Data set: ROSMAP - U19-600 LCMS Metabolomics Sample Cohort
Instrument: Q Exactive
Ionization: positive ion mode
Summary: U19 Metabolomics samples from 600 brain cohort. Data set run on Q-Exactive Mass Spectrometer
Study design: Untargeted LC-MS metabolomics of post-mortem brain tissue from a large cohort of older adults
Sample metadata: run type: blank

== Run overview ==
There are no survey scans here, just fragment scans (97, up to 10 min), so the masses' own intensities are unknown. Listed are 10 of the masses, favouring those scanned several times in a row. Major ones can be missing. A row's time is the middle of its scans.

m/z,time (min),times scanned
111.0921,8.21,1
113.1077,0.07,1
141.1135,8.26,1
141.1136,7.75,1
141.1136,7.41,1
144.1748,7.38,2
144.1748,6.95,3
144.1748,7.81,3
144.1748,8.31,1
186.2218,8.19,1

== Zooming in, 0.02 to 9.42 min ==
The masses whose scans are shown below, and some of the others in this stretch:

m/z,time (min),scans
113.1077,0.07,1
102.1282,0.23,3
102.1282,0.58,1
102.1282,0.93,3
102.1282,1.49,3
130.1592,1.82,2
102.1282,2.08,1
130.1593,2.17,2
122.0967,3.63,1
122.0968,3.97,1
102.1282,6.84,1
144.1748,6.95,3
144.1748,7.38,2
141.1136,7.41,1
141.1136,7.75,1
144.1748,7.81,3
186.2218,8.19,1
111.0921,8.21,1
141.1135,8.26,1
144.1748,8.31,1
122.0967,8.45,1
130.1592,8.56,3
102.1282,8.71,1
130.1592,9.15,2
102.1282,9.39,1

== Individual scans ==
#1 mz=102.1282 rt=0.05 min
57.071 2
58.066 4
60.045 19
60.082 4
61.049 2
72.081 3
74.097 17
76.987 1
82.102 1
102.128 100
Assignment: Likely formula C6H15N ([M+H]+, ion C6H16N+). Estimated probability 0.70. Likely class: Organonitrogen compounds.
Possible structures for C6H15N [M+H]+ (probability):
  Dipropylamine, CCCNCCC, p=0.39
  Triethylamine, CCN(CC)CC, p=0.06
  something else, p=0.55
Annotated peaks:
  57.071 C4H9+
  58.066 C3H8N+
  60.082 C3H10N+
  72.081 C4H10N+
  74.097 C4H12N+
  102.128 C6H16N+ (precursor)

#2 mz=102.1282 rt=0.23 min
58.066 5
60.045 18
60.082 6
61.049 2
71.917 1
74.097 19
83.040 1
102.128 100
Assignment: Likely formula C6H15N ([M+H]+, ion C6H16N+). Estimated probability 0.70. Likely class: Organonitrogen compounds.
Possible structures for C6H15N [M+H]+ (probability):
  Dipropylamine, CCCNCCC, p=0.39
  Triethylamine, CCN(CC)CC, p=0.06
  something else, p=0.55
Annotated peaks:
  58.066 C3H8N+
  60.082 C3H10N+
  74.097 C4H12N+
  102.128 C6H16N+ (precursor)

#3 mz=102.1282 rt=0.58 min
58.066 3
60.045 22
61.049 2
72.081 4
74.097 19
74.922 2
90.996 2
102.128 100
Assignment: The ion is C6H16N+. Estimated probability 0.99. Likely class: Organonitrogen compounds.
Annotated peaks:
  58.066 C3H8N+
  72.081 C4H10N+
  74.097 C4H12N+
  102.128 C6H16N+ (precursor)

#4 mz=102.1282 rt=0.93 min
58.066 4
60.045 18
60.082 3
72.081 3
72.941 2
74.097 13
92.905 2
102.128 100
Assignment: Likely formula C6H15N ([M+H]+, ion C6H16N+). Estimated probability 0.71. Likely class: Organonitrogen compounds.
Possible structures for C6H15N [M+H]+ (probability):
  Dipropylamine, CCCNCCC, p=0.39
  Triethylamine, CCN(CC)CC, p=0.06
  something else, p=0.55
Annotated peaks:
  58.066 C3H8N+
  60.082 C3H10N+
  72.081 C4H10N+
  74.097 C4H12N+
  102.128 C6H16N+ (precursor)

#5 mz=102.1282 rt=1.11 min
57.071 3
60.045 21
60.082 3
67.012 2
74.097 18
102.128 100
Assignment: The ion is C6H16N+. Estimated probability 0.97. Likely class: Organonitrogen compounds. A better scan would help confirm this.
Annotated peaks:
  57.071 C4H9+
  60.082 C3H10N+
  74.097 C4H12N+
  102.128 C6H16N+ (precursor)

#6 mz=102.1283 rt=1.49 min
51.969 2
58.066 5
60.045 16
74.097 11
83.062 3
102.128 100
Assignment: Likely formula C6H15N ([M+H]+, ion C6H16N+).

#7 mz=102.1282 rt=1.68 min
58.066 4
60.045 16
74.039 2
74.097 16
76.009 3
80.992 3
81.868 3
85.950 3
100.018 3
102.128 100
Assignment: The ion is C6H16N+. A better scan would help confirm this.

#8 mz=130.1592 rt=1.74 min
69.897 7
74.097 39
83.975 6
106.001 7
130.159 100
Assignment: The ion is C8H20N+. Estimated probability 1.00. Likely class: Organonitrogen compounds.
Annotated peaks:
  74.097 C4H12N+
  130.159 C8H20N+ (precursor)

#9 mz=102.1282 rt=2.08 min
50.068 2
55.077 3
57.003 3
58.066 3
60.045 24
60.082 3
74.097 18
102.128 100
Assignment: Best ion formula, uncertain: C6H16N+.

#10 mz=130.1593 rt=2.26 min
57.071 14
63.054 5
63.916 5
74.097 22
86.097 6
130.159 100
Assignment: The ion is C8H20N+. Estimated probability 1.00. Likely class: Organonitrogen compounds.
Annotated peaks:
  57.071 C4H9+
  74.097 C4H12N+
  86.097 C5H12N+
  130.159 C8H20N+ (precursor)

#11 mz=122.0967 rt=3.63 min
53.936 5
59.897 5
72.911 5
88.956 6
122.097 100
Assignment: Best ion formula, uncertain: C8H12N+.

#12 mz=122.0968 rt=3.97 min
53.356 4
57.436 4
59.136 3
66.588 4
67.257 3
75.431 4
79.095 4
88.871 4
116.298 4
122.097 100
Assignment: Best ion formula, uncertain: C8H12N+. Possibly formed in the source.

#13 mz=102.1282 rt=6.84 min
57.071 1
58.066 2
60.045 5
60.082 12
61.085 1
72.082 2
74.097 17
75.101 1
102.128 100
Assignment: Best ion formula, uncertain: C6H16N+. Possibly formed in the source. Estimated probability 0.73.
Annotated peaks:
  57.071 C4H9+
  58.066 C3H8N+
  60.082 C3H10N+
  72.082 C4H10N+
  74.097 C4H12N+
  102.128 C6H16N+ (precursor)

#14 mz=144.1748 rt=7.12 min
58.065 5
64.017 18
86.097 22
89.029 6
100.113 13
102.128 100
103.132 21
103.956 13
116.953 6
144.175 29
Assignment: Likely formula C9H21N ([M+H]+, ion C9H22N+). Estimated probability 0.82. Likely class: Organonitrogen compounds.
Possible structures for C9H21N [M+H]+ (probability):
  Tripropylamine, CCCN(CCC)CCC, p=0.40
  something else, p=0.60
Annotated peaks:
  58.065 C3H8N+
  86.097 C5H12N+
  100.113 C6H14N+
  102.128 C6H16N+
  144.175 C9H22N+ (precursor)

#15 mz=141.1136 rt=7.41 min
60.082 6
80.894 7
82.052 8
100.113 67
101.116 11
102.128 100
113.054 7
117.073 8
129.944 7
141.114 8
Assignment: Best ion formula, uncertain: C6H13N4+. This ion alone may not settle the call. Much of the strong signal is not assigned to this ion.

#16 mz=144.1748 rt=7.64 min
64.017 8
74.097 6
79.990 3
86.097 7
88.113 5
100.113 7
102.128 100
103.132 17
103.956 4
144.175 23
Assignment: Likely formula C9H21N ([M+H]+, ion C9H22N+). Estimated probability 0.82. Likely class: Organonitrogen compounds.
Possible structures for C9H21N [M+H]+ (probability):
  Tripropylamine, CCCN(CCC)CCC, p=0.40
  something else, p=0.60
Annotated peaks:
  74.097 C4H12N+
  86.097 C5H12N+
  88.113 C5H14N+
  100.113 C6H14N+
  102.128 C6H16N+
  144.175 C9H22N+ (precursor)

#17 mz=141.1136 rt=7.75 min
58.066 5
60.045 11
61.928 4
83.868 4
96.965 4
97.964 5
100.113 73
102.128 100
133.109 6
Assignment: By mass alone: 102.128 C6H16N+, 100.113 C6H14N+, 58.066 C3H8N+.

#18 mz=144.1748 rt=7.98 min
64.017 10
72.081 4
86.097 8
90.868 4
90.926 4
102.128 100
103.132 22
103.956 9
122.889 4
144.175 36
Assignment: Likely formula C9H21N ([M+H]+, ion C9H22N+). Estimated probability 0.81. Likely class: Organonitrogen compounds.
Possible structures for C9H21N [M+H]+ (probability):
  Tripropylamine, CCCN(CCC)CCC, p=0.40
  something else, p=0.60
Annotated peaks:
  72.081 C4H10N+
  86.097 C5H12N+
  102.128 C6H16N+
  144.175 C9H22N+ (precursor)

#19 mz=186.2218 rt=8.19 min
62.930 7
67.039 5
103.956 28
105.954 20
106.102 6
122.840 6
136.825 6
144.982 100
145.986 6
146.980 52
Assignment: The ion is C12H28N+. Much of the strong signal is not assigned to this ion.

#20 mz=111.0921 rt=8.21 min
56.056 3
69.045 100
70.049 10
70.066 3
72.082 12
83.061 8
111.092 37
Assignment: Best ion formula, uncertain: C6H11N2+. Estimated probability 0.85.
Annotated peaks:
  69.045 C3H5N2+
  72.082 C4H10N+
  83.061 C4H7N2+
  111.092 C6H11N2+ (precursor)

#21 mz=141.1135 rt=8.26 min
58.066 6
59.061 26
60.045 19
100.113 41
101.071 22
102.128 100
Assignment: Best ion formula, uncertain: C6H13N4+. A better scan would help confirm this. Much of the strong signal is not assigned to this ion.

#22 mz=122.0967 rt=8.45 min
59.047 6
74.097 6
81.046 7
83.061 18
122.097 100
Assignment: Best ion formula, uncertain: C8H12N+. A better scan would help confirm this.

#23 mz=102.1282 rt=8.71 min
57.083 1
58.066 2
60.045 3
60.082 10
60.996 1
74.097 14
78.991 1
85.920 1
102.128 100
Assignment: Best ion formula, uncertain: C6H16N+. Estimated probability 0.73.
Annotated peaks:
  58.066 C3H8N+
  60.082 C3H10N+
  74.097 C4H12N+
  102.128 C6H16N+ (precursor)

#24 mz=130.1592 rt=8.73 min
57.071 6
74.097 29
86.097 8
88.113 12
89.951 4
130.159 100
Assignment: The ion is C8H20N+. Estimated probability 1.00. Likely class: Organonitrogen compounds.
Annotated peaks:
  57.071 C4H9+
  74.097 C4H12N+
  86.097 C5H12N+
  88.113 C5H14N+
  130.159 C8H20N+ (precursor)

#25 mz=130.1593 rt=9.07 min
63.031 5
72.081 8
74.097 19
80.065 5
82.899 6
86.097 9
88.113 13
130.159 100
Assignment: The ion is C8H20N+. Estimated probability 1.00. Likely class: Organonitrogen compounds.
Annotated peaks:
  72.081 C4H10N+
  74.097 C4H12N+
  86.097 C5H12N+
  88.113 C5H14N+
  130.159 C8H20N+ (precursor)

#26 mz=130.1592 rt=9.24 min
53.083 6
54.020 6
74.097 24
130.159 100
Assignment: The ion is C8H20N+. Estimated probability 1.00. Likely class: Organonitrogen compounds.
Annotated peaks:
  74.097 C4H12N+
  130.159 C8H20N+ (precursor)

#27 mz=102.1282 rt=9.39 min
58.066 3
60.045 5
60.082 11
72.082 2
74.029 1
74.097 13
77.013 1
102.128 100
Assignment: Best ion formula, uncertain: C6H16N+. Estimated probability 0.73. Likely class: Organonitrogen compounds.
Annotated peaks:
  58.066 C3H8N+
  60.082 C3H10N+
  72.082 C4H10N+
  74.097 C4H12N+
  102.128 C6H16N+ (precursor)

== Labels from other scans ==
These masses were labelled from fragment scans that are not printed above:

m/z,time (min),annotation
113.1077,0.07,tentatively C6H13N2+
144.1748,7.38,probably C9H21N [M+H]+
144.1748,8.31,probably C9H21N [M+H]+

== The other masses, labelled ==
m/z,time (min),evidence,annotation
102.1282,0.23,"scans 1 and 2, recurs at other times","probably C6H15N [M+H]+ (perhaps background, or a peak's tail)"
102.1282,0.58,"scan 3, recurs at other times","C6H16N+ (perhaps background, or a peak's tail)"
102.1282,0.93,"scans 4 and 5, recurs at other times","probably C6H15N [M+H]+ (perhaps background, or a peak's tail)"
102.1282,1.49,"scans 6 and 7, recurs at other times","probably C6H15N [M+H]+ (perhaps background, or a peak's tail)"
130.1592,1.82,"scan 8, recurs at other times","C8H20N+ (perhaps background, or a peak's tail)"
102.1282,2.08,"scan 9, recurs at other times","tentatively C6H16N+ (perhaps background, or a peak's tail)"
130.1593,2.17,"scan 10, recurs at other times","C8H20N+ (perhaps background, or a peak's tail)"
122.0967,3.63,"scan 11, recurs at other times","tentatively C8H12N+ (perhaps background, or a peak's tail)"
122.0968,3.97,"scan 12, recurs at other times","tentatively C8H12N+ (perhaps background, or a peak's tail)"
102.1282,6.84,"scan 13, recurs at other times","tentatively C6H16N+ (perhaps background, or a peak's tail)"
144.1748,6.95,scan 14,probably C9H21N [M+H]+
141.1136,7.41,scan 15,tentatively C6H13N4+ (the spectrum may be mixed)
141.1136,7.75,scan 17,unknown
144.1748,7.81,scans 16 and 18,probably C9H21N [M+H]+
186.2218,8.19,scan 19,probably C12H28N+ (the spectrum may be mixed)
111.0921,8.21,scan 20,tentatively C6H11N2+
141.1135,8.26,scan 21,tentatively C6H13N4+ (the spectrum may be mixed)
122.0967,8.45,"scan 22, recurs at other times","tentatively C8H12N+ (perhaps background, or a peak's tail)"
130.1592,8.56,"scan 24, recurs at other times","C8H20N+ (perhaps background, or a peak's tail)"
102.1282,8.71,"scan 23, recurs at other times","tentatively C6H16N+ (perhaps background, or a peak's tail)"
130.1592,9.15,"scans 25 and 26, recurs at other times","C8H20N+ (perhaps background, or a peak's tail)"
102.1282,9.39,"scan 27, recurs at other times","tentatively C6H16N+ (perhaps background, or a peak's tail)"